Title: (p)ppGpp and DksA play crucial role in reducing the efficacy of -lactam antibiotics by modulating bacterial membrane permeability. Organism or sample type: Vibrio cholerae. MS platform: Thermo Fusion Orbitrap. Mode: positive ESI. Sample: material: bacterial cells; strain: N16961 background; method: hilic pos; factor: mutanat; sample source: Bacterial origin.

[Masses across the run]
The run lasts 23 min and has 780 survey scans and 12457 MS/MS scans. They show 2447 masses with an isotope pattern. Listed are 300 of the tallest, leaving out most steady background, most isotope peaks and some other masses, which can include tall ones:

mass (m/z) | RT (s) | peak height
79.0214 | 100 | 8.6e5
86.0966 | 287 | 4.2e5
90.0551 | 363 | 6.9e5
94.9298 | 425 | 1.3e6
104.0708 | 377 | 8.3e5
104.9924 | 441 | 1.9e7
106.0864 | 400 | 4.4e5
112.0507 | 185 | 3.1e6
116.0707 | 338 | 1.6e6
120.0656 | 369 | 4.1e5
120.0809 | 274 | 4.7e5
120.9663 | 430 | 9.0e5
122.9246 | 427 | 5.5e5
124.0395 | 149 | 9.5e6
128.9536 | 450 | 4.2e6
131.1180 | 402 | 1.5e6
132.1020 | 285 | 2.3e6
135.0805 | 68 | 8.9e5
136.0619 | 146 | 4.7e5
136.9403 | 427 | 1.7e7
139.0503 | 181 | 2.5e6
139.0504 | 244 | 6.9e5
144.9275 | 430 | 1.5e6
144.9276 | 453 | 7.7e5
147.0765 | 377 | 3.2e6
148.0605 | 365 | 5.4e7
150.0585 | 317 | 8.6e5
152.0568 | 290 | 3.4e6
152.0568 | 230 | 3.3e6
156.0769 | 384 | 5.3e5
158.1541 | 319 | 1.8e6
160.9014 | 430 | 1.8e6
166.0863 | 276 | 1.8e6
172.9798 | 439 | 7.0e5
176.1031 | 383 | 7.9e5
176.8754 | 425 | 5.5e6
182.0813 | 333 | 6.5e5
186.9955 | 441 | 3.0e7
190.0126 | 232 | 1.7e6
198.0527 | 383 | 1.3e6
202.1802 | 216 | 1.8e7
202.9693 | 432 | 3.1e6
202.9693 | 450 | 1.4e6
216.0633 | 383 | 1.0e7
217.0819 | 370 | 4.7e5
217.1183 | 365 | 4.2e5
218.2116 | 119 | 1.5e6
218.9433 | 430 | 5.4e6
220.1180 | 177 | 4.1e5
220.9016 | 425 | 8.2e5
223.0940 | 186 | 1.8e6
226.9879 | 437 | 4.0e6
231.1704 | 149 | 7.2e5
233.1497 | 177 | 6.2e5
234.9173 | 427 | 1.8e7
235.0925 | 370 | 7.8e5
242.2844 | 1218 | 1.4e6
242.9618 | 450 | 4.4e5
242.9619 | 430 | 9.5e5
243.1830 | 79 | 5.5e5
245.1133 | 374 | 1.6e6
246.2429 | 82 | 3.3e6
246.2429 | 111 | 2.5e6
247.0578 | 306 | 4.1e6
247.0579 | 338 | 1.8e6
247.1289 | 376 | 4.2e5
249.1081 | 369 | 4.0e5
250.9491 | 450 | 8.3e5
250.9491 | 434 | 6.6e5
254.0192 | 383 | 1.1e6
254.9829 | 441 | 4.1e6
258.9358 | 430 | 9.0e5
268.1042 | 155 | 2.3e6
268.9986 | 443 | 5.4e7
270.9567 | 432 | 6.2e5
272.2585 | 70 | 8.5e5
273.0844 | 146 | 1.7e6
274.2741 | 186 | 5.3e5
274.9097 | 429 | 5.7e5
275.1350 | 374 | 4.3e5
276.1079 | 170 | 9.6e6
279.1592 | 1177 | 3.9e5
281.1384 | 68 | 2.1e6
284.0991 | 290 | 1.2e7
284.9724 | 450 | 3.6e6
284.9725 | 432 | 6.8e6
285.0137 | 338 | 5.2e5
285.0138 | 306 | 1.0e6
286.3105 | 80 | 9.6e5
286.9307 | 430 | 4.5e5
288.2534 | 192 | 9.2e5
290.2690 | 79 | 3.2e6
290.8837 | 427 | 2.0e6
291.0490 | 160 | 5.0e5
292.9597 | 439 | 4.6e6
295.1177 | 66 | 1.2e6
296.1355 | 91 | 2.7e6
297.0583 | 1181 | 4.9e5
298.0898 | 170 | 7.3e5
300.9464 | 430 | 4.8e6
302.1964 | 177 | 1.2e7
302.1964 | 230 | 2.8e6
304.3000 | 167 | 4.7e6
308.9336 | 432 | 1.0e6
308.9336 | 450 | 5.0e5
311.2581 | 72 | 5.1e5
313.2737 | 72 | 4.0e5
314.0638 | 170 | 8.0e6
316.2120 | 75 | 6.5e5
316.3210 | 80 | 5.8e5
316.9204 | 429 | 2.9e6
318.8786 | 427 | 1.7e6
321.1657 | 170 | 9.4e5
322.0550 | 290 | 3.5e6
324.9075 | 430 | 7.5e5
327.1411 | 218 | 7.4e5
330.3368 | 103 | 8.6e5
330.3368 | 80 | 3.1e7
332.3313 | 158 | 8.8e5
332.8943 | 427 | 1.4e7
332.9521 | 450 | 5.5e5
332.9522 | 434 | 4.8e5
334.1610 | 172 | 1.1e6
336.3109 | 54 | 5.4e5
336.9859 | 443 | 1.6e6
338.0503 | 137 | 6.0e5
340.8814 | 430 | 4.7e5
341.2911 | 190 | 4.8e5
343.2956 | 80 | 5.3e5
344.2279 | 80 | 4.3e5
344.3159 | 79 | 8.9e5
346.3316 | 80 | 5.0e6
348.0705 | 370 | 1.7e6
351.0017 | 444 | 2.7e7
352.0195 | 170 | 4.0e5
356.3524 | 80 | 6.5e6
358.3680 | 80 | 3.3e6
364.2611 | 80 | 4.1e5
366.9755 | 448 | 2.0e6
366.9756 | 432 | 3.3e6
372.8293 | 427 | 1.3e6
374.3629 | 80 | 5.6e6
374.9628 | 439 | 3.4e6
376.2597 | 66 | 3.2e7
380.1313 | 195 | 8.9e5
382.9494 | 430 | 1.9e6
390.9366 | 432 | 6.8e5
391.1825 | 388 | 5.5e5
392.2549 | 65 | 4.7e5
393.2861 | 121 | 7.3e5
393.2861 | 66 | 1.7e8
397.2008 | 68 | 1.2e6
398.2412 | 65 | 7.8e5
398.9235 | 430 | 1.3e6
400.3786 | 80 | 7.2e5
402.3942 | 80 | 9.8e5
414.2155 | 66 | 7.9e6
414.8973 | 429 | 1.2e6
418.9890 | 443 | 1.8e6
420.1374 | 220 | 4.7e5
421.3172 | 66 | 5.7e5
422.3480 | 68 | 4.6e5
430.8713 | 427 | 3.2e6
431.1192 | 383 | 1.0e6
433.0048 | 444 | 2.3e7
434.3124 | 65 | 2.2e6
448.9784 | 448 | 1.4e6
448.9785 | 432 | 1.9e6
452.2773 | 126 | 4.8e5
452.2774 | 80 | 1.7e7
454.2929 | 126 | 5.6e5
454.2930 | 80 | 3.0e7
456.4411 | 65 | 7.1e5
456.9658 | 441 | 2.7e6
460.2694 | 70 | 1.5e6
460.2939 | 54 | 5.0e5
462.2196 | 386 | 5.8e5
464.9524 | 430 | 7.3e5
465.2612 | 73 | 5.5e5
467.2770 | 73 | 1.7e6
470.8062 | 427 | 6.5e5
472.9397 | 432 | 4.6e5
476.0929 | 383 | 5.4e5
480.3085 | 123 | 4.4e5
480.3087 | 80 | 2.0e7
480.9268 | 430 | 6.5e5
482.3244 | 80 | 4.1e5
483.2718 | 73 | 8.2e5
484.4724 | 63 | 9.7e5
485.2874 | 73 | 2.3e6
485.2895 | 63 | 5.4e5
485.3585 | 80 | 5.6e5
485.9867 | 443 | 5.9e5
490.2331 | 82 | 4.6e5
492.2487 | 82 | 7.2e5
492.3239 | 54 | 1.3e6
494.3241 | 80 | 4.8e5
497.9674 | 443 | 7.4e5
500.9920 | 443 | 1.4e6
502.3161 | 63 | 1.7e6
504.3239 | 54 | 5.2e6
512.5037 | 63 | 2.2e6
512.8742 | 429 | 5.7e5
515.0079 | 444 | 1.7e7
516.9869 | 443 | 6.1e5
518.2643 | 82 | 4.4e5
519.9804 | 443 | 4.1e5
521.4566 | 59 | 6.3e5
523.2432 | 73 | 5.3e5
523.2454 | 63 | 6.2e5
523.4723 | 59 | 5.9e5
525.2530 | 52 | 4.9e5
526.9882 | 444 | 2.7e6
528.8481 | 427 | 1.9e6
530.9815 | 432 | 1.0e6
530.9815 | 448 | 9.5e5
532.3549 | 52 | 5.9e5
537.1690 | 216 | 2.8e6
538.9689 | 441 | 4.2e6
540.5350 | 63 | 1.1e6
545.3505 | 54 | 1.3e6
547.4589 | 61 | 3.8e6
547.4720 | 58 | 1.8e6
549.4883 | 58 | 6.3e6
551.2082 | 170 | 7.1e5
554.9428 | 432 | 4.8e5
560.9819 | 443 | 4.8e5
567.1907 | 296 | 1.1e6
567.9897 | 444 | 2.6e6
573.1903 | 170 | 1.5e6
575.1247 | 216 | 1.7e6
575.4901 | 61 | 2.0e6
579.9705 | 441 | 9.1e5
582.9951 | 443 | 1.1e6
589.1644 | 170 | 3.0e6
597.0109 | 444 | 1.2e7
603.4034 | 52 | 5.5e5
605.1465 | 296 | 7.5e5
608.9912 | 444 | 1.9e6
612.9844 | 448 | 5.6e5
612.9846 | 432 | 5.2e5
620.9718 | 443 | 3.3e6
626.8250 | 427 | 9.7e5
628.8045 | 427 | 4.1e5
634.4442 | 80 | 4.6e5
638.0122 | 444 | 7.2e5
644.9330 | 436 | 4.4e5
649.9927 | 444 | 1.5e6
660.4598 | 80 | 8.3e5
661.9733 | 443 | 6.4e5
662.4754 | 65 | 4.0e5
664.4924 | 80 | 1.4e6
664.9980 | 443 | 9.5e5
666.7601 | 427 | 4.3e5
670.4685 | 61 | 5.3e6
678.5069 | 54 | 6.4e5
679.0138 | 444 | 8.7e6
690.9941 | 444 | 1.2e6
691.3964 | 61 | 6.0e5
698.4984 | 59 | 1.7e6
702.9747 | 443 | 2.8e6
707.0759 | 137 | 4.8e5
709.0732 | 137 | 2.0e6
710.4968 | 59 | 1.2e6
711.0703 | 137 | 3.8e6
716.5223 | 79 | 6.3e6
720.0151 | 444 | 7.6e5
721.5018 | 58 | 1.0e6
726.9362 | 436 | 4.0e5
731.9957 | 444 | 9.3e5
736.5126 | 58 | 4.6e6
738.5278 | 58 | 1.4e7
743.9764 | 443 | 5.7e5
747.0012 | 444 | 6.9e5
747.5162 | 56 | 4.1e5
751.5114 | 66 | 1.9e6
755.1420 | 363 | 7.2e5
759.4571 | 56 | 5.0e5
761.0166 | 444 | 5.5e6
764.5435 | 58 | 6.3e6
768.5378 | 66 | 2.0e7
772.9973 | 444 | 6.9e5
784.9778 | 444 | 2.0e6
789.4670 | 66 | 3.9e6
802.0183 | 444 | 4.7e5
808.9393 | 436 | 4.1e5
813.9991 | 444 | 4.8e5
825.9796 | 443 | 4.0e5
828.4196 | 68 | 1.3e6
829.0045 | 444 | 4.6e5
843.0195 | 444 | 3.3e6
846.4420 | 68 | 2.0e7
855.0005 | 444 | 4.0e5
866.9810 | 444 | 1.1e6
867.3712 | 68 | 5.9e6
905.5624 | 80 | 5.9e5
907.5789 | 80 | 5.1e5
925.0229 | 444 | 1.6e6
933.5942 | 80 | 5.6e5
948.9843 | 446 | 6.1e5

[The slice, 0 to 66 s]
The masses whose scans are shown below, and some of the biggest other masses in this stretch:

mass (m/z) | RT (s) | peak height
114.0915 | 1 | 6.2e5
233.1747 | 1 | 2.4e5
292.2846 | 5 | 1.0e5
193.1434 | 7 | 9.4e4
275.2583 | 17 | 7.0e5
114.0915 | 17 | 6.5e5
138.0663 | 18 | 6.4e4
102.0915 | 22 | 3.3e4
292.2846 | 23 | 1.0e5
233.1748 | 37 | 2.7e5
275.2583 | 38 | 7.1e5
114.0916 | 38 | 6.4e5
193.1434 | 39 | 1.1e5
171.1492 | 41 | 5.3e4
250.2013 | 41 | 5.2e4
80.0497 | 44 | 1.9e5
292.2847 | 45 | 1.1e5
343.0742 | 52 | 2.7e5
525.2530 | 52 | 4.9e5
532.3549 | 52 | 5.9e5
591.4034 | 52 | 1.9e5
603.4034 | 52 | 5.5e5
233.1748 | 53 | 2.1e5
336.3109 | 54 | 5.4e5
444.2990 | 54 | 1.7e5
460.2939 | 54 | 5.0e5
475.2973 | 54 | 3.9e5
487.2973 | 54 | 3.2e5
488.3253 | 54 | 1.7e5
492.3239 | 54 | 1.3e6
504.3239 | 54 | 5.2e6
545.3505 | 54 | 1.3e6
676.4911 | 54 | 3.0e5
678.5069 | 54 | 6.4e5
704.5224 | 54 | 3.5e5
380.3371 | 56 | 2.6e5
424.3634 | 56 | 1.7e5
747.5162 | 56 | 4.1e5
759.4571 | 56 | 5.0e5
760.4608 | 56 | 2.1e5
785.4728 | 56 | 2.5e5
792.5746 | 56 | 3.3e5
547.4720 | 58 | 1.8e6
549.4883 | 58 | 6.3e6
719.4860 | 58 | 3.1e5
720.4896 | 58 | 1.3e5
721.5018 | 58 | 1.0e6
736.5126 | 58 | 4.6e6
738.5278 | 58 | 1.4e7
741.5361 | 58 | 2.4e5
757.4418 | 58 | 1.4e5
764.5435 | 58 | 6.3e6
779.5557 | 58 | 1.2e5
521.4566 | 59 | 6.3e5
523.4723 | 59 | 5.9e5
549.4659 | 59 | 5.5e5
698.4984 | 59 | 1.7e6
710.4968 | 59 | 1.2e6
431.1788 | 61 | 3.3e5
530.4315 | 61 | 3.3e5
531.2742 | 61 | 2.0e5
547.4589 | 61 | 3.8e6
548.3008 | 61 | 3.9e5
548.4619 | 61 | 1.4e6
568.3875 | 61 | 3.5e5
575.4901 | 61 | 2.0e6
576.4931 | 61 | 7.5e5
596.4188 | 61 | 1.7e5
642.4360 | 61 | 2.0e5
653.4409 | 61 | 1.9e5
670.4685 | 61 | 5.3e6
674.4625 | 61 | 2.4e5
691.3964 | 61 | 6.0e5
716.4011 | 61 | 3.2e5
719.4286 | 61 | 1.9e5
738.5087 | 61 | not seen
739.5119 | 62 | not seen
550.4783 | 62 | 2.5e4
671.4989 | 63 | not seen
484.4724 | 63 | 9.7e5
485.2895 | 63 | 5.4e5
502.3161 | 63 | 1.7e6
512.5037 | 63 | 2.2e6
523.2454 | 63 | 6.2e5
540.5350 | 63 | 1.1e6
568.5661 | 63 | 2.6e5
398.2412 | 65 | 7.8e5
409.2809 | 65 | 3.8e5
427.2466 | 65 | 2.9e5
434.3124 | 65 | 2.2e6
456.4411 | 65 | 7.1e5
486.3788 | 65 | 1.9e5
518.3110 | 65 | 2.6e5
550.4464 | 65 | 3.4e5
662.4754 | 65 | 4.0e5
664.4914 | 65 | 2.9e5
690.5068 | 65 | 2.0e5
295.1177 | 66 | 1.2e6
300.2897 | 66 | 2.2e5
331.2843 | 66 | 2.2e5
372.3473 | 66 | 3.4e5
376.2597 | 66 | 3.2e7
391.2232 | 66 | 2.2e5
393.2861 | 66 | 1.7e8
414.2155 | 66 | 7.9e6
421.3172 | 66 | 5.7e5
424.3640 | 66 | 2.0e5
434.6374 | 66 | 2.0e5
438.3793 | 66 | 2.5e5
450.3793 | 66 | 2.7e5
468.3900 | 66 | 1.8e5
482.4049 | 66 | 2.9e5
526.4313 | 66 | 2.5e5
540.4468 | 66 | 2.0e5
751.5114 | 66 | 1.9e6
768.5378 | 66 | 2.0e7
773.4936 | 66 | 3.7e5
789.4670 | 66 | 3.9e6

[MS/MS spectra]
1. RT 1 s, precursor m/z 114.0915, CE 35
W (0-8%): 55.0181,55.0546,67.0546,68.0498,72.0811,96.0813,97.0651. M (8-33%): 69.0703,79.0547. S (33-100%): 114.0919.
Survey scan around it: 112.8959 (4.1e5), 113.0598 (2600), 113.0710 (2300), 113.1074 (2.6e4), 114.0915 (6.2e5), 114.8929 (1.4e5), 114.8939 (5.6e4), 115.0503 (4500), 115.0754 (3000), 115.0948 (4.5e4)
Ion formula C6H12NO+; adduct and structure open. Confidence 1.00.
Assigned peaks: 55.0181 = C3H3O+ | 55.0546 = C4H7+ | 67.0546 = C5H7+ | 68.0498 = C4H6N+ | 69.0703 = C5H9+ | 72.0811 = C4H10N+ | 79.0547 = C6H7+ | 96.0813 = C6H10N+ | 97.0651 = C6H9O+ | 114.0919 = precursor

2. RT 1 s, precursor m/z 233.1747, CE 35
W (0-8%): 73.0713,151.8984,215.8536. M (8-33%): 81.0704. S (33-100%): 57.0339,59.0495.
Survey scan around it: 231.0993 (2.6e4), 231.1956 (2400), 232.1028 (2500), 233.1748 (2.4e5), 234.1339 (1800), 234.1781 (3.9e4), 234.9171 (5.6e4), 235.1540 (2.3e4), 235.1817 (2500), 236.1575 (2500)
Ion formula C12H25O4+; adduct and structure open. Confidence 0.98.
Assigned peaks: 57.0339 = C3H5O+ | 59.0495 = C3H7O+ | 81.0704 = C6H9+
Ranked candidates: C=CCOCC(C)OCC(C)OCC(C)O as [M+H]+ (0.05) | Tetrapropylene glycol, CC(O)COC(C)COC(C)COC(C)CO as [M+H-H2O]+ (0.05) | something else (0.90)

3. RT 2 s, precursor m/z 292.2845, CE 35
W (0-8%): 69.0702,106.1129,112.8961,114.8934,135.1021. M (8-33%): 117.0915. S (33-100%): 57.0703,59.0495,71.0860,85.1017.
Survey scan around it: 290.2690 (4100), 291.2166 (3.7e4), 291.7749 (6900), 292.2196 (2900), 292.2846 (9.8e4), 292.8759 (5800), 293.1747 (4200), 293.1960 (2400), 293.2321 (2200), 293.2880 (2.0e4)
Ion C16H38NO3+, likely [M+NH4]+ of C16H34O3; structure open. Confidence 0.95.
Assigned peaks: 57.0703 = C4H9+ | 59.0495 = C3H7O+ | 71.0860 = C5H11+ | 85.1017 = C6H13+ | 117.0915 = C6H13O2+ | 135.1021 = C6H15O3+

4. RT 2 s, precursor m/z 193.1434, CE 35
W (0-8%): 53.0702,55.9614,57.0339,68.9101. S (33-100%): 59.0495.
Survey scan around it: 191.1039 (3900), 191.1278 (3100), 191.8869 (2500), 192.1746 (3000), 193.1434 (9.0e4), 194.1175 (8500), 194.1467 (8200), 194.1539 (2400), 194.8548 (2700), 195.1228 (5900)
Ion formula C9H21O4+; adduct and structure open. Confidence 0.98.
Assigned peaks: 57.0339 = C3H5O+ | 59.0495 = C3H7O+

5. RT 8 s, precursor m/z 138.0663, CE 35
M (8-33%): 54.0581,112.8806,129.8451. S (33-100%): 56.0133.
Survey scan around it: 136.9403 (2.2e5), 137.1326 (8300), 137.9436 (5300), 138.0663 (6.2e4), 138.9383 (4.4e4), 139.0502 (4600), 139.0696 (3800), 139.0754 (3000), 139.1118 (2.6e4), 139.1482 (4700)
Ion formula C6H8N3O+; adduct and structure open. Confidence 0.97.
Assigned peaks: 56.0133 = C2H2NO+

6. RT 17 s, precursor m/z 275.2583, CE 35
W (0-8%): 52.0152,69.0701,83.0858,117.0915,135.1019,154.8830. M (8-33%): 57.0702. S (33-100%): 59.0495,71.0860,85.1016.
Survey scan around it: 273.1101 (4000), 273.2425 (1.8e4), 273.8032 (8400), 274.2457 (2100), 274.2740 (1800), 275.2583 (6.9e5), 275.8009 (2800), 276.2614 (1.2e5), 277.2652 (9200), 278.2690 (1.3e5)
Ion C16H35O3+, likely [M+H]+ of C16H34O3; structure open. Confidence 0.99.
Assigned peaks: 57.0702 = C4H9+ | 59.0495 = C3H7O+ | 71.0860 = C5H11+ | 85.1016 = C6H13+ | 117.0915 = C6H13O2+
Ranked candidates for C16H34O3 [M+H]+: 1-(1-decoxypropan-2-yloxy)propan-2-ol, CCCCCCCCCCOCC(C)OCC(C)O (0.11) | CC(C)CCCC(C)CCOCC(C)OCC(C)O (in silico) (0.08) | something else (0.81)

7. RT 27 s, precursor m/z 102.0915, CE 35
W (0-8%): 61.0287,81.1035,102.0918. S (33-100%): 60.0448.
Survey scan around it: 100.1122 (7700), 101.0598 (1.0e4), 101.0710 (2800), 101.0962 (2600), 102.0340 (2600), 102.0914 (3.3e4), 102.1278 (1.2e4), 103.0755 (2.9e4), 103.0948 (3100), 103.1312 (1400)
Ion formula C5H12NO+; adduct and structure open. Confidence 1.00.
Assigned peaks: 60.0448 = C2H6NO+ | 102.0918 = precursor

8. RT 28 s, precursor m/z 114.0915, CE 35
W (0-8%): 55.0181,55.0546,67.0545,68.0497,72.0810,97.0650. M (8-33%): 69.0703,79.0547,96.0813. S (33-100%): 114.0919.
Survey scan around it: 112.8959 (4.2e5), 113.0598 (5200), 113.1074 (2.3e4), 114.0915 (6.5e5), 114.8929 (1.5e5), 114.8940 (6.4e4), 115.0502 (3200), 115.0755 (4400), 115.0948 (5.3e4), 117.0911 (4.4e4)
Ion formula C6H12NO+; adduct and structure open. Confidence 1.00.
Assigned peaks: 55.0181 = C3H3O+ | 55.0546 = C4H7+ | 67.0545 = C5H7+ | 68.0497 = C4H6N+ | 69.0703 = C5H9+ | 72.0810 = C4H10N+ | 79.0547 = C6H7+ | 96.0813 = C6H10N+ | 97.0650 = C6H9O+ | 114.0919 = precursor

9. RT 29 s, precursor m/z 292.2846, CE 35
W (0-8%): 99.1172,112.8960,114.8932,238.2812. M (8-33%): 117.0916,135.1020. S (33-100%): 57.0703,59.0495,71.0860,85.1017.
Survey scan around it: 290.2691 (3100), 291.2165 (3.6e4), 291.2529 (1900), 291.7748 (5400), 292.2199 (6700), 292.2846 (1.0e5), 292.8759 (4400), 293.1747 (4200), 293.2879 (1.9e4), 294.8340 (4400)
Ion C16H38NO3+, likely [M+NH4]+ of C16H34O3; structure open. Confidence 0.95.
Assigned peaks: 57.0703 = C4H9+ | 59.0495 = C3H7O+ | 71.0860 = C5H11+ | 85.1017 = C6H13+ | 99.1172 = C7H15+ | 117.0916 = C6H13O2+ | 135.1020 = C6H15O3+

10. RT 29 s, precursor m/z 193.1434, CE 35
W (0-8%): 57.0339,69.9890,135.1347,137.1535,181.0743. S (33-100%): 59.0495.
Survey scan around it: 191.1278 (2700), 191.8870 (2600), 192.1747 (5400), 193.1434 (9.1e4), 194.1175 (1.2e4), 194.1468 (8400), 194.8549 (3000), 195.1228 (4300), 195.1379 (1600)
Ion C9H21O4+, likely [M+H]+ of C9H20O4; structure open. Confidence 0.97.
Assigned peaks: 57.0339 = C3H5O+ | 59.0495 = C3H7O+
Ranked candidates for C9H20O4 [M+H]+: 2-[2-(2-hydroxypropoxy)propoxy]propan-1-ol, CC(O)COC(C)COC(C)CO (0.19) | 1-[2-(2-hydroxypropoxy)propoxy]propan-2-ol, CC(O)COCC(C)OCC(C)O (0.10) | 3-[3-(3-hydroxypropoxy)propoxy]propan-1-ol, OCCCOCCCOCCCO (0.07) | something else (0.64)

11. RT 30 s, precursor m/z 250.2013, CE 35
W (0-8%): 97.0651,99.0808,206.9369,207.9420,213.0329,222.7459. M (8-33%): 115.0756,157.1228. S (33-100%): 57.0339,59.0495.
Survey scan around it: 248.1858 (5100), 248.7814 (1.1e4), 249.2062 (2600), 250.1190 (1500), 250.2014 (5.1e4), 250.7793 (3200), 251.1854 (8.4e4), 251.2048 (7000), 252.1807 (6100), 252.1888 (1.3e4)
Best ion formula, uncertain: C12H28NO4+. Confidence 0.67.
Assigned peaks: 57.0339 = C3H5O+ | 59.0495 = C3H7O+ | 97.0651 = C6H9O+ | 99.0808 = C6H11O+ | 115.0756 = C6H11O2+ | 157.1228 = C9H17O2+

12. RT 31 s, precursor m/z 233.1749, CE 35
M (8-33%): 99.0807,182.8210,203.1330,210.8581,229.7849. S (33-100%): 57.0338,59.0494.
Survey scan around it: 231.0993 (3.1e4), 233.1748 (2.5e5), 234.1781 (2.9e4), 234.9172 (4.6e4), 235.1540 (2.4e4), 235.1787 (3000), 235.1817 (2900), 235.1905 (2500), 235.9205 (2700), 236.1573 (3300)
Ion formula C12H25O4+; adduct and structure open. Confidence 0.99.
Assigned peaks: 57.0338 = C3H5O+ | 59.0494 = C3H7O+ | 99.0807 = C6H11O+

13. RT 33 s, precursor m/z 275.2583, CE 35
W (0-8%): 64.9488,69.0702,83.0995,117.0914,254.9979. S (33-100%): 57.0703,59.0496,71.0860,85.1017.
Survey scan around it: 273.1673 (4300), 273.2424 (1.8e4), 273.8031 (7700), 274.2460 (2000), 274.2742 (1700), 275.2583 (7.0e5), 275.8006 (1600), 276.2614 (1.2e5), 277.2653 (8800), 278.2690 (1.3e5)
Ion C16H35O3+, likely [M+H]+ of C16H34O3; structure open. Confidence 0.99.
Assigned peaks: 57.0703 = C4H9+ | 59.0496 = C3H7O+ | 69.0702 = C5H9+ | 71.0860 = C5H11+ | 85.1017 = C6H13+ | 117.0914 = C6H13O2+
Ranked candidates for C16H34O3 [M+H]+: 1-(1-decoxypropan-2-yloxy)propan-2-ol, CCCCCCCCCCOCC(C)OCC(C)O (0.11) | CC(C)CCCC(C)CCOCC(C)OCC(C)O (in silico) (0.08) | something else (0.81)

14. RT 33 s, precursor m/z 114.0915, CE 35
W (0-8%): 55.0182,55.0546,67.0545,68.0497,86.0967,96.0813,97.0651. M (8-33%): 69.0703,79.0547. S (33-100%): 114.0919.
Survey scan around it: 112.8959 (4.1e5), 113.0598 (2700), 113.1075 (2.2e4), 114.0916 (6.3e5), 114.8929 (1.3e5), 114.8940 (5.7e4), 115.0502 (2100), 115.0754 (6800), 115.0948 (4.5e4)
Ion formula C6H12NO+; adduct and structure open. Confidence 1.00.
Assigned peaks: 55.0182 = C3H3O+ | 55.0546 = C4H7+ | 67.0545 = C5H7+ | 68.0497 = C4H6N+ | 69.0703 = C5H9+ | 79.0547 = C6H7+ | 86.0967 = C5H12N+ | 96.0813 = C6H10N+ | 97.0651 = C6H9O+ | 114.0919 = precursor

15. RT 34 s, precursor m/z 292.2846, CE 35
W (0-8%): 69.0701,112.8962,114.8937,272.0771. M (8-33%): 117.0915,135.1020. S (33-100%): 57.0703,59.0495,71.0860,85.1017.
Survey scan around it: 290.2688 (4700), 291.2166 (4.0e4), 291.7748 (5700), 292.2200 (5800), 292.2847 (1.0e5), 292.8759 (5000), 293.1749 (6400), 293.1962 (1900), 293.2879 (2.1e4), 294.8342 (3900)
Ion C16H38NO3+, likely [M+NH4]+ of C16H34O3; structure open. Confidence 0.95.
Assigned peaks: 57.0703 = C4H9+ | 59.0495 = C3H7O+ | 71.0860 = C5H11+ | 85.1017 = C6H13+ | 117.0915 = C6H13O2+ | 135.1020 = C6H15O3+

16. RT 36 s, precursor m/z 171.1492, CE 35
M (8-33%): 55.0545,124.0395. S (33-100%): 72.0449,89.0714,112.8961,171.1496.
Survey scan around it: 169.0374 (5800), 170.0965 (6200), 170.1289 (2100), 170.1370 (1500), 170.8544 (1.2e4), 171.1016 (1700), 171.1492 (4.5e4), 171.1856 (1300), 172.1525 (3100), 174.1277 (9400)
Ion C9H19N2O+, likely [M+H]+ of C9H18N2O; structure open. Confidence 0.95.
Assigned peaks: 55.0545 = C4H7+ | 72.0449 = C3H6NO+ | 89.0714 = C3H9N2O+ | 171.1496 = precursor
Ranked candidates for C9H18N2O [M+H]+: 3-Cyclohexyl-1,1-dimethylurea, CN(C)C(=O)NC1CCCCC1 (0.20) | something else (0.80)

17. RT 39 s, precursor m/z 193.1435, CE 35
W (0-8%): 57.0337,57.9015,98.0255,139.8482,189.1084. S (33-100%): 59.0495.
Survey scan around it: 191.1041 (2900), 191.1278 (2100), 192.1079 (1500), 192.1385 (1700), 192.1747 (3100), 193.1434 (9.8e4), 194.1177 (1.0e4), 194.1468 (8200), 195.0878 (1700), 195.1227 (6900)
Ion C9H21O4+, likely [M+H]+ of C9H20O4; structure open. Confidence 0.97.
Assigned peaks: 57.0337 = C3H5O+ | 59.0495 = C3H7O+
Ranked candidates for C9H20O4 [M+H]+: 2-[2-(2-hydroxypropoxy)propoxy]propan-1-ol, CC(O)COC(C)COC(C)CO (0.19) | 1-[2-(2-hydroxypropoxy)propoxy]propan-2-ol, CC(O)COCC(C)OCC(C)O (0.10) | 3-[3-(3-hydroxypropoxy)propoxy]propan-1-ol, OCCCOCCCOCCCO (0.07) | something else (0.64)

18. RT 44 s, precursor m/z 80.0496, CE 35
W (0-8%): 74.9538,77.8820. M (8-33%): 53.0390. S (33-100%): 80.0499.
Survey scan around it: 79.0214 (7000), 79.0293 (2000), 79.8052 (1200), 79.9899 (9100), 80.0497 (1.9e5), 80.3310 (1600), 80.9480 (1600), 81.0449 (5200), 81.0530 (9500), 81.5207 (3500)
Ion formula C5H6N+; adduct and structure open. Confidence 1.00.
Assigned peaks: 53.0390 = C4H5+ | 80.0499 = precursor

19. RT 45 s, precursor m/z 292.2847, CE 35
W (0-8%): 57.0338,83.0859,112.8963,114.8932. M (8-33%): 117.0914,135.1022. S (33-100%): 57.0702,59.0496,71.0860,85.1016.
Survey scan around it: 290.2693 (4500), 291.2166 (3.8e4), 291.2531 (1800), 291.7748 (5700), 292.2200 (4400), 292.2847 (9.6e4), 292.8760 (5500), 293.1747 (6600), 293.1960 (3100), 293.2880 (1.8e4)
Ion C16H38NO3+, likely [M+NH4]+ of C16H34O3; structure open. Confidence 0.95.
Assigned peaks: 57.0338 = C3H5O+ | 57.0702 = C4H9+ | 59.0496 = C3H7O+ | 71.0860 = C5H11+ | 83.0859 = C6H11+ | 85.1016 = C6H13+ | 117.0914 = C6H13O2+ | 135.1022 = C6H15O3+

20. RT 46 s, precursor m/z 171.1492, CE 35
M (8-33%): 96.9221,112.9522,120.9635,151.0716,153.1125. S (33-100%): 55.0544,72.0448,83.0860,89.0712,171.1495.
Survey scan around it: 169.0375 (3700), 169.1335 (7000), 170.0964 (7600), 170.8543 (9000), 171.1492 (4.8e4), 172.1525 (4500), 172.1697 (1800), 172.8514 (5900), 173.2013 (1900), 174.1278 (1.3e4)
Ion C9H19N2O+, likely [M+H]+ of C9H18N2O; structure open. Confidence 0.94.
Assigned peaks: 55.0544 = C4H7+ | 72.0448 = C3H6NO+ | 83.0860 = C6H11+ | 89.0712 = C3H9N2O+ | 171.1495 = precursor
Ranked candidates for C9H18N2O [M+H]+: 3-Cyclohexyl-1,1-dimethylurea, CN(C)C(=O)NC1CCCCC1 (0.25) | something else (0.75)

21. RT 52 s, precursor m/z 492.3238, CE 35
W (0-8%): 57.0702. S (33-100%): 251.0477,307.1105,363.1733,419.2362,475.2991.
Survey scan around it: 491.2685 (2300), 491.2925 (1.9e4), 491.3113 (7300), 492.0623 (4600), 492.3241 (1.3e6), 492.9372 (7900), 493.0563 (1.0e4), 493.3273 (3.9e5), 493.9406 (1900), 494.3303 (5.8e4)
[M+NH4]+ of C28H43O4P; best candidate, uncertain: bis(2,4-ditert-butylphenyl) hydrogen phosphate, CC(C)(C)c1ccc(OP(=O)(O)Oc2ccc(C(C)(C)C)cc2C(C)(C)C)c(C(C)(C)C)c1. Confidence 0.64. Class: Organic phosphoric acids and derivatives.
Assigned peaks: 57.0702 = C4H9+ | 251.0477 = C12H12O4P+ | 307.1105 = C16H20O4P+ | 363.1733 = C20H28O4P+ | 419.2362 = C24H36O4P+ | 475.2991 = C28H44O4P+
Ranked candidates for C28H43O4P [M+NH4]+: bis(2,4-ditert-butylphenyl) hydrogen phosphate, CC(C)(C)c1ccc(OP(=O)(O)Oc2ccc(C(C)(C)C)cc2C(C)(C)C)c(C(C)(C)C)c1 (0.64) | bis(2,6-ditert-butylphenyl) hydrogen phosphate, CC(C)(C)c1cccc(C(C)(C)C)c1OP(=O)(O)Oc1c(C(C)(C)C)cccc1C(C)(C)C (0.04) | bis(3,5-ditert-butylphenyl) hydrogen phosphate, CC(C)(C)c1cc(OP(=O)(O)Oc2cc(C(C)(C)C)cc(C(C)(C)C)c2)cc(C(C)(C)C)c1 (0.03) | something else (0.29)

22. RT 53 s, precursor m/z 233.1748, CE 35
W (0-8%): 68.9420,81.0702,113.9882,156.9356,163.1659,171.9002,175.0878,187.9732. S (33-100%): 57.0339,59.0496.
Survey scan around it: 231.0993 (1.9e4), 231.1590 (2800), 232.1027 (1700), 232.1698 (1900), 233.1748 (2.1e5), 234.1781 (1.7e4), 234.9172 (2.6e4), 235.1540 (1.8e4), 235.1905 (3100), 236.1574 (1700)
Ion formula C12H25O4+; adduct and structure open. Confidence 0.98.
Assigned peaks: 57.0339 = C3H5O+ | 59.0496 = C3H7O+ | 81.0702 = C6H9+
Ranked candidates: C=CCOCC(C)OCC(C)OCC(C)O as [M+H]+ (0.05) | Tetrapropylene glycol, CC(O)COC(C)COC(C)COC(C)CO as [M+H-H2O]+ (0.05) | something else (0.90)

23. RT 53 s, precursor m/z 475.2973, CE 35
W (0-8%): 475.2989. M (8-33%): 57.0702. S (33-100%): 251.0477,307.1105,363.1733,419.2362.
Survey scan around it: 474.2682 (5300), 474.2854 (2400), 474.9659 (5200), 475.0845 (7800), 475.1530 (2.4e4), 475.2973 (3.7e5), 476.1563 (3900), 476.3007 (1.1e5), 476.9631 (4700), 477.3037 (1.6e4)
Elutes with scan 21, and the two masses fit one molecule, C28H43O4P, as [M+NH4]+ there and [M+H]+ here. So this ion is probably C28H44O4P+.
Assigned peaks: 57.0702 = C4H9+ | 251.0477 = C12H12O4P+ | 307.1105 = C16H20O4P+ | 363.1733 = C20H28O4P+ | 419.2362 = C24H36O4P+ | 475.2989 = precursor

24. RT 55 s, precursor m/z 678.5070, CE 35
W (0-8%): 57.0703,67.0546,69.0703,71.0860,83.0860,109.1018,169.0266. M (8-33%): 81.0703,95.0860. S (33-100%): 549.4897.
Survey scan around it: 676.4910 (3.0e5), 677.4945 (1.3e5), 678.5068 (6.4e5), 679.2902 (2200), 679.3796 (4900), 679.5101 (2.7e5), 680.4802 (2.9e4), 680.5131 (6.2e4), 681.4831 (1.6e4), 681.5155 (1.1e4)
Ion formula C36H73NO8P+; adduct and structure open. Confidence 1.00.
Assigned peaks: 57.0703 = C4H9+ | 67.0546 = C5H7+ | 69.0703 = C5H9+ | 71.0860 = C5H11+ | 81.0703 = C6H9+ | 83.0860 = C6H11+ | 95.0860 = C7H11+ | 109.1018 = C8H13+ | 169.0266 = C4H10O5P+ | 549.4897 = C35H65O4+

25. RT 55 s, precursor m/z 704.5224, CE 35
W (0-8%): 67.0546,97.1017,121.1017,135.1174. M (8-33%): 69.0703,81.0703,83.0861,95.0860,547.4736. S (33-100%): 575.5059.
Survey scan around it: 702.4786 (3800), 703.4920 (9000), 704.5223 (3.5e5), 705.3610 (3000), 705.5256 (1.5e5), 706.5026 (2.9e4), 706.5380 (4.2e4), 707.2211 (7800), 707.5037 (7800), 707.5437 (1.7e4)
Ion formula C38H75NO8P+; adduct and structure open. Confidence 1.00.
Assigned peaks: 67.0546 = C5H7+ | 69.0703 = C5H9+ | 81.0703 = C6H9+ | 83.0861 = C6H11+ | 95.0860 = C7H11+ | 97.1017 = C7H13+ | 121.1017 = C9H13+ | 135.1174 = C10H15+ | 547.4736 = C35H63O4+ | 575.5059 = C37H67O4+

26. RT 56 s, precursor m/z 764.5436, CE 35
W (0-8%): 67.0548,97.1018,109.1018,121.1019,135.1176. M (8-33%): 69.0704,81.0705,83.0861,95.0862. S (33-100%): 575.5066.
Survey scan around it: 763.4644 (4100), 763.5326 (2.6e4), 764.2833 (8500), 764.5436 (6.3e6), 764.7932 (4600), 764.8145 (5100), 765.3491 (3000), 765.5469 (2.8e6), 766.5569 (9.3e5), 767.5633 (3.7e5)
[M+NH4]+ of PG 34:2, C40H75O10P (rule-based lipid annotation).
Assigned peaks: 67.0548 = C5H7+ | 69.0704 = C5H9+ | 81.0705 = C6H9+ | 83.0861 = C6H11+ | 95.0862 = C7H11+ | 97.1018 = C7H13+ | 109.1018 = C8H13+ | 121.1019 = C9H13+ | 135.1176 = C10H15+ | 575.5066 = C37H67O4+

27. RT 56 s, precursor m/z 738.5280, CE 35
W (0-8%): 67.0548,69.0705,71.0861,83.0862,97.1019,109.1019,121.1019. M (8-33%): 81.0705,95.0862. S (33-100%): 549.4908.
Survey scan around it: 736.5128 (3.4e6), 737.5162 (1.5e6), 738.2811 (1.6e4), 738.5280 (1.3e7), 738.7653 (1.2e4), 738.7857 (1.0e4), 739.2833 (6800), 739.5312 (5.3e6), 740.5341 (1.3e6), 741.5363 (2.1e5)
Fragments are those of a phosphatidylglycerol (or its isomer BMP). Mass fits PG 32:1, C38H73O10P, as [M+NH4]+.
Assigned peaks: 67.0548 = C5H7+ | 69.0705 = C5H9+ | 71.0861 = C5H11+ | 81.0705 = C6H9+ | 83.0862 = C6H11+ | 95.0862 = C7H11+ | 97.1019 = C7H13+ | 109.1019 = C8H13+ | 121.1019 = C9H13+ | 549.4908 = C35H65O4+

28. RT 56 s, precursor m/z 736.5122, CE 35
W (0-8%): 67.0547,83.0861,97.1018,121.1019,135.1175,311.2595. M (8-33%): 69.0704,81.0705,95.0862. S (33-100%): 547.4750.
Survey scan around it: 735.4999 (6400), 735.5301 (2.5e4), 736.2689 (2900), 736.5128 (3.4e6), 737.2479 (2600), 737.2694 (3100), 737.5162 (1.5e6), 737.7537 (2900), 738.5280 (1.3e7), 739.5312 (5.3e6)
[M+NH4]+ of PG 32:2, C38H71O10P (rule-based lipid annotation).
Assigned peaks: 67.0547 = C5H7+ | 69.0704 = C5H9+ | 81.0705 = C6H9+ | 83.0861 = C6H11+ | 95.0862 = C7H11+ | 97.1018 = C7H13+ | 121.1019 = C9H13+ | 135.1175 = C10H15+ | 311.2595 = C19H35O3+ | 547.4750 = C35H63O4+

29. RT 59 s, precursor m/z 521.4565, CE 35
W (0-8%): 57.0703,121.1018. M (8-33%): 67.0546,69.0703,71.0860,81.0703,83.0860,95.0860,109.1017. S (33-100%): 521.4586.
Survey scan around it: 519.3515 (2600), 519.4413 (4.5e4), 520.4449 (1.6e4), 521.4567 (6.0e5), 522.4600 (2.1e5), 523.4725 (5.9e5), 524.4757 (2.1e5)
Ion C33H61O4+, likely [M+H-H2O]+ of C33H62O5; structure open. Confidence 0.93.
Assigned peaks: 57.0703 = C4H9+ | 67.0546 = C5H7+ | 69.0703 = C5H9+ | 71.0860 = C5H11+ | 81.0703 = C6H9+ | 83.0860 = C6H11+ | 95.0860 = C7H11+ | 109.1017 = C8H13+ | 121.1018 = C9H13+ | 521.4586 = precursor

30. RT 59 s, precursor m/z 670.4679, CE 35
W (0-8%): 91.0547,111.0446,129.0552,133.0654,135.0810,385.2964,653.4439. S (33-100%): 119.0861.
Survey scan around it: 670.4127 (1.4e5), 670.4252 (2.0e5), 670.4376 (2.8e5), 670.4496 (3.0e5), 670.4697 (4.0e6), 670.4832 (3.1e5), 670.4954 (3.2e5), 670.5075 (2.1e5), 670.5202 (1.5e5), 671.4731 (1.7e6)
Best ion formula, uncertain: C40H64NO7+. Confidence 0.77. The spectrum may be mixed.
Assigned peaks: 119.0861 = C9H11+ | 653.4439 = C40H61O7+

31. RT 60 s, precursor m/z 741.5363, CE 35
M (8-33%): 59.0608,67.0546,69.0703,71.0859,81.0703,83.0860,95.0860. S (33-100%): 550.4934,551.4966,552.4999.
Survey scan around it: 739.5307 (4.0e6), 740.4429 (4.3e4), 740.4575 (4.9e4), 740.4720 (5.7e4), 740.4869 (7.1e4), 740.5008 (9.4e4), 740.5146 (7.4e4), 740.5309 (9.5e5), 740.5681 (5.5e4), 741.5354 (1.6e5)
No confident match or formula. The spectrum may be mixed.

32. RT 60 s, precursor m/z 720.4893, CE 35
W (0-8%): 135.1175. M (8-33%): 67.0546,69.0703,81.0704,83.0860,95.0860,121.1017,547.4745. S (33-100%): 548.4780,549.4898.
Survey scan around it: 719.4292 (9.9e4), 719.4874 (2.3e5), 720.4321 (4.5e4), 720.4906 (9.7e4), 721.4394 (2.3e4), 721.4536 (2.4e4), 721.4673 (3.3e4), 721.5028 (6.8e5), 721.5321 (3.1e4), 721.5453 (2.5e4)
Ion formula C38H72O10P+; adduct and structure open. What was isolated is the M+1 isotope of that ion. Confidence 0.96. The spectrum may be mixed.

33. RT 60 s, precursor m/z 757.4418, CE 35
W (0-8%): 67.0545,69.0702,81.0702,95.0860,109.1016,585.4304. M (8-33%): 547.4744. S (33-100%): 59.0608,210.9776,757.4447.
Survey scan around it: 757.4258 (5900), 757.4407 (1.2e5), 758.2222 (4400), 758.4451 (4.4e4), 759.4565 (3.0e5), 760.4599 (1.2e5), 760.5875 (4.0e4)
Comes out with scan 28, and the two masses fit one molecule, C38H71O10P, as [M+NH4]+ there and [M+K]+ here. That would make the ion C38H71KO10P+.
Assigned peaks: 210.9776 = C3H9KO6P+ | 547.4744 = C35H63O4+ | 757.4447 = precursor

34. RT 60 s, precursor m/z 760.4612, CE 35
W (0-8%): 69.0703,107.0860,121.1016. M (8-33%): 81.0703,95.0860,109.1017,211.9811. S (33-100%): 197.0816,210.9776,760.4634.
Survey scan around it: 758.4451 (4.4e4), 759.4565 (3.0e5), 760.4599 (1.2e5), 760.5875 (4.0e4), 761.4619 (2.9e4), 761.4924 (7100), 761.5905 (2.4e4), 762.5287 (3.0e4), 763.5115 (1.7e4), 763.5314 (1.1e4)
Unassigned.

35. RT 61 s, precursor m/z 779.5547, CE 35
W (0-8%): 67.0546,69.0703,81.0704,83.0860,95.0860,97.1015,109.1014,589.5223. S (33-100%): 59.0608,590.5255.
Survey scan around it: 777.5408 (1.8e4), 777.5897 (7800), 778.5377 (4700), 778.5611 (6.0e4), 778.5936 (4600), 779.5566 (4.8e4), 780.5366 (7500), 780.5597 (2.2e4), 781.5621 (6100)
Ion formula C40H80N2O10P+; adduct and structure open. Another ion of the same compound would help confirm this. Confidence 0.93.
Assigned peaks: 59.0608 = C2H7N2+ | 67.0546 = C5H7+ | 69.0703 = C5H9+ | 81.0704 = C6H9+ | 83.0860 = C6H11+ | 95.0860 = C7H11+ | 589.5223 = C38H69O4+

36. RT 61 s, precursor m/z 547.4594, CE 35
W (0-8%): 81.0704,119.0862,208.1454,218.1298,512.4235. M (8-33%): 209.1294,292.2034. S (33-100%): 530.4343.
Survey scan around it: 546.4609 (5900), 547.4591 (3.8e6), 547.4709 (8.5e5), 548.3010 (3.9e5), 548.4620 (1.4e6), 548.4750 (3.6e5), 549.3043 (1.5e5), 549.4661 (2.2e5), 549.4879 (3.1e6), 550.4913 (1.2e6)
Ion C32H59N4O3+, likely [M+NH4]+ of C32H55N3O3; structure open. Confidence 0.82.
Assigned peaks: 209.1294 = C11H17N2O2+ | 218.1298 = C12H16N3O+ | 292.2034 = C16H26N3O2+ | 512.4235 = C32H54N3O2+ | 530.4343 = C32H56N3O3+
Ranked candidates for C32H55N3O3 [M+NH4]+: CCCCCCCCCCCCCCCC(=O)Nc1cc(NC(=O)C(C)(C)C)cc(NC(=O)C(C)(C)C)c1 (in silico) (0.18) | something else (0.82)

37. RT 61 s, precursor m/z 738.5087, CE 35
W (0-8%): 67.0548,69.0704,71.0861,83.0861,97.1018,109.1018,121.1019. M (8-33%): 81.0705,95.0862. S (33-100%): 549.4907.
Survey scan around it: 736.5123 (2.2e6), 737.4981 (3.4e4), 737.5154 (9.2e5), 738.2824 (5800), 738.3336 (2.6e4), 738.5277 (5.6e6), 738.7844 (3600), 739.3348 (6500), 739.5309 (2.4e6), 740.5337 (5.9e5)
Ion C39H74NNaO8P+, likely [M+Na]+ of C39H74NO8P; structure open. Confidence 0.75.
Assigned peaks: 67.0548 = C5H7+ | 69.0704 = C5H9+ | 71.0861 = C5H11+ | 81.0705 = C6H9+ | 83.0861 = C6H11+ | 95.0862 = C7H11+ | 97.1018 = C7H13+ | 109.1018 = C8H13+ | 121.1019 = C9H13+ | 549.4907 = C35H65O4+

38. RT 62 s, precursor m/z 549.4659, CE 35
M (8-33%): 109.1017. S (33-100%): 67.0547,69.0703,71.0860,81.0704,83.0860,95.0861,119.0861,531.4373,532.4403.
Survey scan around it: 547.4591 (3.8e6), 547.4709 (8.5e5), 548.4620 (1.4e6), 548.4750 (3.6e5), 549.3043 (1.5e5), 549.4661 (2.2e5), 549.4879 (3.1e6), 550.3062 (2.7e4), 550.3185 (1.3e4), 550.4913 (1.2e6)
Best ion formula, uncertain: C32H59N4O3+. What was isolated is the M+2 isotope of that ion. Confidence 0.58. The spectrum may be mixed.

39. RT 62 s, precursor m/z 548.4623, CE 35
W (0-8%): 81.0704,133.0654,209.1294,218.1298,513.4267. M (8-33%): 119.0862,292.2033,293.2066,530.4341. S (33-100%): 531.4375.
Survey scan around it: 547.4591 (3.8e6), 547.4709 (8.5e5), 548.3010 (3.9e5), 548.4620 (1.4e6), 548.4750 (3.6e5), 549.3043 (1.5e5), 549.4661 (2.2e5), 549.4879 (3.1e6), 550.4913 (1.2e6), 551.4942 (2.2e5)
Best ion formula, uncertain: C32H59N4O3+. What was isolated is the M+1 isotope of that ion.

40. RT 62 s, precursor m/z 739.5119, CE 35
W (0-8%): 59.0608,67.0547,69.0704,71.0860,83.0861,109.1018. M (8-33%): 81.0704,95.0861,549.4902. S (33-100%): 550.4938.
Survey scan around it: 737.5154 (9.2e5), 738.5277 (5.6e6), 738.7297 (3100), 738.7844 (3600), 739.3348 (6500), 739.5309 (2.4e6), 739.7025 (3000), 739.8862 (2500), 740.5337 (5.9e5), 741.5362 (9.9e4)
Best ion formula, uncertain: C38H76O11P+. Another ion of the same compound would help confirm this.

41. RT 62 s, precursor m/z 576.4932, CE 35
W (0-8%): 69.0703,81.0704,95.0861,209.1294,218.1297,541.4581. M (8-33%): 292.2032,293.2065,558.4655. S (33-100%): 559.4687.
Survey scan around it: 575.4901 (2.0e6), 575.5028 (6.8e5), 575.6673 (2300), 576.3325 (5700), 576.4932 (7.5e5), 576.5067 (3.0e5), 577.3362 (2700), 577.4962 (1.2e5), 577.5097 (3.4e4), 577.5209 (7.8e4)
Ion formula C34H63N4O3+; adduct and structure open. What was isolated is the M+1 isotope of that ion.

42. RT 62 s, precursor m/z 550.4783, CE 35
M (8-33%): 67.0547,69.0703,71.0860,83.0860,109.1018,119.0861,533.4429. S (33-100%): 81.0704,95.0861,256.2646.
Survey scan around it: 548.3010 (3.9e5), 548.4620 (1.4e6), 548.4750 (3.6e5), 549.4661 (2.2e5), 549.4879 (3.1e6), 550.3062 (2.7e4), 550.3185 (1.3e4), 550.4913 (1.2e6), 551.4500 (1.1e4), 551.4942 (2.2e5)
No confident match or formula.

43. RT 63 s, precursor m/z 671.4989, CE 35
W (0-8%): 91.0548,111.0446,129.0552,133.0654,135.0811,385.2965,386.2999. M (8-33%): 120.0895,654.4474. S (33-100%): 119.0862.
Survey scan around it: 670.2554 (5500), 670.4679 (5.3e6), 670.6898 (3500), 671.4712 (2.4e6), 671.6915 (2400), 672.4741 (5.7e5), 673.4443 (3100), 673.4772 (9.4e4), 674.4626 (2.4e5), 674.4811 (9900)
Best ion formula, uncertain: C40H67N2O6+. Confidence 0.73.
Assigned peaks: 119.0862 = C9H11+

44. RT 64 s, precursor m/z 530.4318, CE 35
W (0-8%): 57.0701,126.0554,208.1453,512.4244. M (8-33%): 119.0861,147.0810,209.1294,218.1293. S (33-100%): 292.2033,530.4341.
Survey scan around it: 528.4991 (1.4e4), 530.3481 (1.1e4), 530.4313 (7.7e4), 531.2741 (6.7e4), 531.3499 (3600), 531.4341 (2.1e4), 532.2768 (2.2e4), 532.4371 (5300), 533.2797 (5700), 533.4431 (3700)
Comes out with scan 36, and the two masses fit one molecule, C32H55N3O3, as [M+NH4]+ there and [M+H]+ here. So this ion is probably C32H56N3O3+.
Assigned peaks: 57.0701 = C4H9+ | 119.0861 = C9H11+ | 126.0554 = C6H8NO2+ | 147.0810 = C10H11O+ | 208.1453 = C11H18N3O+ | 209.1294 = C11H17N2O2+ | 218.1293 = C12H16N3O+ | 292.2033 = C16H26N3O2+ | 512.4244 = C32H54N3O2+ | 530.4341 = precursor

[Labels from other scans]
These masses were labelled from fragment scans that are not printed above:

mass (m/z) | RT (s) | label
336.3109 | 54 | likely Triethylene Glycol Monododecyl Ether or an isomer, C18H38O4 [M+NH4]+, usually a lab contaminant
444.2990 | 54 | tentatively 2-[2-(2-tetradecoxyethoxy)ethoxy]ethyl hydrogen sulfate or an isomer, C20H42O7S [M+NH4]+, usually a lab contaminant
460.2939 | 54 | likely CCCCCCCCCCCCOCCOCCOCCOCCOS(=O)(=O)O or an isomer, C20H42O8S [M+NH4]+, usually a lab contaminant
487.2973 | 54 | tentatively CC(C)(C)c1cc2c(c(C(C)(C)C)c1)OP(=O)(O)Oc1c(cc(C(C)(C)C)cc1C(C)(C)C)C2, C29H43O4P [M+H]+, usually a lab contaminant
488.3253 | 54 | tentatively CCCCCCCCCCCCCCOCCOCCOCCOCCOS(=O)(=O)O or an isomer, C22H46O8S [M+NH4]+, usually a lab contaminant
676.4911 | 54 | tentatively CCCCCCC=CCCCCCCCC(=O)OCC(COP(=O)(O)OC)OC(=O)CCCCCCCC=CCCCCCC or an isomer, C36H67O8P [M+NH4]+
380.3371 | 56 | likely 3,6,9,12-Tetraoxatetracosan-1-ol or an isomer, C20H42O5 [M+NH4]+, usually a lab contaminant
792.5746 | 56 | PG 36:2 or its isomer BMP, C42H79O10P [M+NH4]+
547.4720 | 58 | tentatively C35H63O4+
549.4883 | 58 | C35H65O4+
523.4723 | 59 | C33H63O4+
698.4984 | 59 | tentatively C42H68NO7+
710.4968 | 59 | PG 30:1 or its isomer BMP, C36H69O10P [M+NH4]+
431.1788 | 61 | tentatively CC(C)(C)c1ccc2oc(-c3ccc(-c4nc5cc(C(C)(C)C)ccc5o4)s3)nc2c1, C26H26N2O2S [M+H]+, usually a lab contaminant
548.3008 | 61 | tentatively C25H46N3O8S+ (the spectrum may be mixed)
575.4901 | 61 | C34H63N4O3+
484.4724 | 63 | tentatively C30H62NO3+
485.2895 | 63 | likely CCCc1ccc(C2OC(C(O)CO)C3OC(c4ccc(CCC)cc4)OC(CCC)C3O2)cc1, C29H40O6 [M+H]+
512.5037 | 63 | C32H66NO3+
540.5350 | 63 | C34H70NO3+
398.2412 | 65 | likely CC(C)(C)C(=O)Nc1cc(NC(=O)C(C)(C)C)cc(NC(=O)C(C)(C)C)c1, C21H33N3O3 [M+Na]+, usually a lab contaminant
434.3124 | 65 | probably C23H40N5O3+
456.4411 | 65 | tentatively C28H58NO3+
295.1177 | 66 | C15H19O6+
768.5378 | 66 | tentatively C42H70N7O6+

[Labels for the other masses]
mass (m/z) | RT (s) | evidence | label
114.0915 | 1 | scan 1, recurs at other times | C6H12NO+ (perhaps background, or a peak's tail)
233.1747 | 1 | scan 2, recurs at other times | C12H25O4+ (perhaps background, or a peak's tail)
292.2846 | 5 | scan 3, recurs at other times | probably C16H34O3 [M+NH4]+ (perhaps background, or a peak's tail)
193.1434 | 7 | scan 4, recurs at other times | C9H21O4+ (perhaps background, or a peak's tail)
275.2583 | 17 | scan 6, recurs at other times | probably C16H34O3 [M+H]+ (perhaps background, or a peak's tail)
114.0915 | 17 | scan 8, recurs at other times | C6H12NO+ (perhaps background, or a peak's tail)
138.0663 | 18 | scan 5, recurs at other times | C6H8N3O+ (perhaps background, or a peak's tail)
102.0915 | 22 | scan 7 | C5H12NO+
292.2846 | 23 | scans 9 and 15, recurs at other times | probably C16H34O3 [M+NH4]+ (perhaps background, or a peak's tail)
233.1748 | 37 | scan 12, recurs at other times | C12H25O4+ (perhaps background, or a peak's tail)
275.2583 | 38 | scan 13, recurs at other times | probably C16H34O3 [M+H]+ (perhaps background, or a peak's tail)
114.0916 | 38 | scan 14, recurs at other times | C6H12NO+ (perhaps background, or a peak's tail)
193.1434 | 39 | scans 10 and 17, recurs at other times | probably C9H20O4 [M+H]+ (perhaps background, or a peak's tail)
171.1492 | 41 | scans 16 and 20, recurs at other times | probably C9H18N2O [M+H]+ (perhaps background, or a peak's tail)
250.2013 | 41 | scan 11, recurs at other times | tentatively C12H28NO4+ (perhaps background, or a peak's tail)
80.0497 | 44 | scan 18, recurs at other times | C5H6N+ (perhaps background, or a peak's tail)
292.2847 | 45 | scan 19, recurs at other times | probably C16H34O3 [M+NH4]+ (perhaps background, or a peak's tail)
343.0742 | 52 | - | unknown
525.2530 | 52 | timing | probably [M+K]+ of the molecule that gives 487.2973 (C29H43O4P), usually a lab contaminant
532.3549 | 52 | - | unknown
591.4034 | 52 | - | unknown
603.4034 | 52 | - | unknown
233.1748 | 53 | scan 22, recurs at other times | C12H25O4+ (perhaps background, or a peak's tail)
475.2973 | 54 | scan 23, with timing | probably [M+H]+ of the molecule that gives 492.3239 (C28H43O4P), usually a lab contaminant
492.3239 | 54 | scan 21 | tentatively bis(2,4-ditert-butylphenyl) hydrogen phosphate, C28H43O4P [M+NH4]+, usually a lab contaminant
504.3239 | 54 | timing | probably [M+NH4]+ of the molecule that gives 487.2973 (C29H43O4P), usually a lab contaminant
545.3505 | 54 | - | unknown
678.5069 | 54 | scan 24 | C36H73NO8P+
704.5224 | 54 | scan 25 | C38H75NO8P+
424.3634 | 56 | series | likely a PEG-type polymer or detergent, one of a series with steps of C2H4O
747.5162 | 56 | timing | probably [M+H]+ of the molecule that gives 764.5435 (PG 34:2 or its isomer BMP)
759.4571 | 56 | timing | probably [M+K]+ of the molecule that gives 738.5278 (PG 32:1 or its isomer BMP)
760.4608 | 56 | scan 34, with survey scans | probably an isotope peak of 759.4571
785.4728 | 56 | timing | probably [M+K]+ of the molecule that gives 764.5435 (PG 34:2 or its isomer BMP)
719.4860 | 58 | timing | probably [M+H]+ of the molecule that gives 736.5126 (PG 32:2 or its isomer BMP)
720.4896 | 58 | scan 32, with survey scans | probably an isotope peak of 719.4860
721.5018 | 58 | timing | probably [M+H]+ of the molecule that gives 738.5278 (PG 32:1 or its isomer BMP)
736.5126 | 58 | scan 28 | PG 32:2 or its isomer BMP, C38H71O10P [M+NH4]+
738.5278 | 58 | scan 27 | PG 32:1 or its isomer BMP, C38H73O10P [M+NH4]+
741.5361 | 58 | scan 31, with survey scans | probably an isotope peak of 738.5278
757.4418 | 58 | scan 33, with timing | probably [M+K]+ of the molecule that gives 736.5126 (PG 32:2 or its isomer BMP)
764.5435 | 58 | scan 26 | PG 34:2 or its isomer BMP, C40H75O10P [M+NH4]+
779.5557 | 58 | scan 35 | probably C40H80N2O10P+
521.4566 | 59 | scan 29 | probably C33H62O5 [M+H-H2O]+
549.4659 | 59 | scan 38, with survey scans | probably an isotope peak of 547.4589
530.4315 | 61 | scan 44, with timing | probably [M+H]+ of the molecule that gives 547.4589 (C32H55N3O3)
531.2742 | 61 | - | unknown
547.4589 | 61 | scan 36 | probably C32H55N3O3 [M+NH4]+
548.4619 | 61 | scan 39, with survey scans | probably an isotope peak of 547.4589
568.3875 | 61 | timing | probably [M+K]+ of the molecule that gives 547.4589 (C32H55N3O3)
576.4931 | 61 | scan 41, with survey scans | probably an isotope peak of 575.4901
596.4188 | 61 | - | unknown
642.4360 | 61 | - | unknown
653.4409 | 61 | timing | probably [M+H]+ of the molecule that gives 670.4685 (tentatively C40H60O7)
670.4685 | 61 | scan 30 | tentatively C40H64NO7+ (the spectrum may be mixed), which with 653.4409 and 691.3964 fits [M+NH4]+ of C40H60O7
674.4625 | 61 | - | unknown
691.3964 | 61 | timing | probably [M+K]+ of the molecule that gives 670.4685 (tentatively C40H60O7)
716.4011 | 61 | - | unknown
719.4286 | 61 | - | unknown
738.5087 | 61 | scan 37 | probably C39H74NO8P [M+Na]+ (not in the survey scan, so doubtful)
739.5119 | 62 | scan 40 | tentatively C38H76O11P+ (not in the survey scan, so doubtful)
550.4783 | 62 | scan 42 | unknown
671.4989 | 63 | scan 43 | tentatively C40H67N2O6+ (not in the survey scan, so doubtful)
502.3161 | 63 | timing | probably [M+NH4]+ of the molecule that gives 485.2895 (C29H40O6)
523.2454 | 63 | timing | probably [M+K]+ of the molecule that gives 485.2895 (C29H40O6)
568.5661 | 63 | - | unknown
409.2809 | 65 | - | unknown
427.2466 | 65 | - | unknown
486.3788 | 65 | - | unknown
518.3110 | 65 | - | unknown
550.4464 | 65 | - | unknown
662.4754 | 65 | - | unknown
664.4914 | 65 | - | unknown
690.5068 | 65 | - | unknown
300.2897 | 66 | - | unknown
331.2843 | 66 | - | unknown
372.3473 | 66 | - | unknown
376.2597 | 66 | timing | probably [M+H]+ of the molecule that gives 398.2412 (C21H33N3O3), usually a lab contaminant
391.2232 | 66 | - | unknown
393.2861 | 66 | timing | probably [M+NH4]+ of the molecule that gives 398.2412 (C21H33N3O3), usually a lab contaminant
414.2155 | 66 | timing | probably [M+K]+ of the molecule that gives 398.2412 (C21H33N3O3), usually a lab contaminant
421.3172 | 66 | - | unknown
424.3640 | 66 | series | likely a PEG-type polymer or detergent, one of a series with steps of C2H4O
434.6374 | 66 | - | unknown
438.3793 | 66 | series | likely a PEG-type polymer or detergent, one of a series with steps of C2H4O
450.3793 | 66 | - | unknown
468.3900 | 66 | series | likely a PEG-type polymer or detergent, one of a series with steps of C2H4O
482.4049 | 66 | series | likely a PEG-type polymer or detergent, one of a series with steps of C2H4O
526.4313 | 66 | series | likely a PEG-type polymer or detergent, one of a series with steps of C2H4O
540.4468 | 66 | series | likely a PEG-type polymer or detergent, one of a series with steps of C2H4O
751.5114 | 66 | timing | probably [2M+H]+ of the molecule that gives 398.2412 (C21H33N3O3), usually a lab contaminant
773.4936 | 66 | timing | probably [2M+Na]+ of the molecule that gives 398.2412 (C21H33N3O3), usually a lab contaminant
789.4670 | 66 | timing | probably [2M+K]+ of the molecule that gives 398.2412 (C21H33N3O3), usually a lab contaminant

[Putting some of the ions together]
- At 54 s, 2 masses probably come from one molecule, tentatively bis(2,4-ditert-butylphenyl) hydrogen phosphate (C28H43O4P), usually a lab contaminant: 492.3239 [M+NH4]+ and 475.2973 [M+H]+.
- At 54 s, 3 masses probably come from one molecule, tentatively CC(C)(C)c1cc2c(c(C(C)(C)C)c1)OP(=O)(O)Oc1c(cc(C(C)(C)C)cc1C(C)(C)C)C2 (C29H43O4P), usually a lab contaminant: 487.2973 [M+H]+, 504.3239 [M+NH4]+ and 525.2530 [M+K]+.
- At 58 s, 3 masses probably come from one molecule, PG 32:1 or its isomer BMP (C38H73O10P): 738.5278 [M+NH4]+, 721.5018 [M+H]+ and 759.4571 [M+K]+.
- At 58 s, 3 masses probably come from one molecule, PG 34:2 or its isomer BMP (C40H75O10P): 764.5435 [M+NH4]+, 747.5162 [M+H]+ and 785.4728 [M+K]+.
- At 58 s, 3 masses probably come from one molecule, PG 32:2 or its isomer BMP (C38H71O10P): 736.5126 [M+NH4]+, 719.4860 [M+H]+ and 757.4418 [M+K]+.
- At 61 s, 3 masses probably come from one molecule, C32H55N3O3: 547.4589 [M+NH4]+, 530.4315 [M+H]+ and 568.3875 [M+K]+.
- At 61 s, 3 masses probably come from one molecule, C40H60O7: 670.4685 [M+NH4]+, 653.4409 [M+H]+ and 691.3964 [M+K]+.
- At 63 s, 3 masses probably come from one molecule, likely CCCc1ccc(C2OC(C(O)CO)C3OC(c4ccc(CCC)cc4)OC(CCC)C3O2)cc1 (C29H40O6): 485.2895 [M+H]+, 502.3161 [M+NH4]+ and 523.2454 [M+K]+.
- At 65 s, 7 masses probably come from one molecule, likely CC(C)(C)C(=O)Nc1cc(NC(=O)C(C)(C)C)cc(NC(=O)C(C)(C)C)c1 (C21H33N3O3), usually a lab contaminant: 398.2412 [M+Na]+, 376.2597 [M+H]+, 393.2861 [M+NH4]+, 414.2155 [M+K]+, 751.5114 [2M+H]+, 773.4936 [2M+Na]+ and 789.4670 [2M+K]+.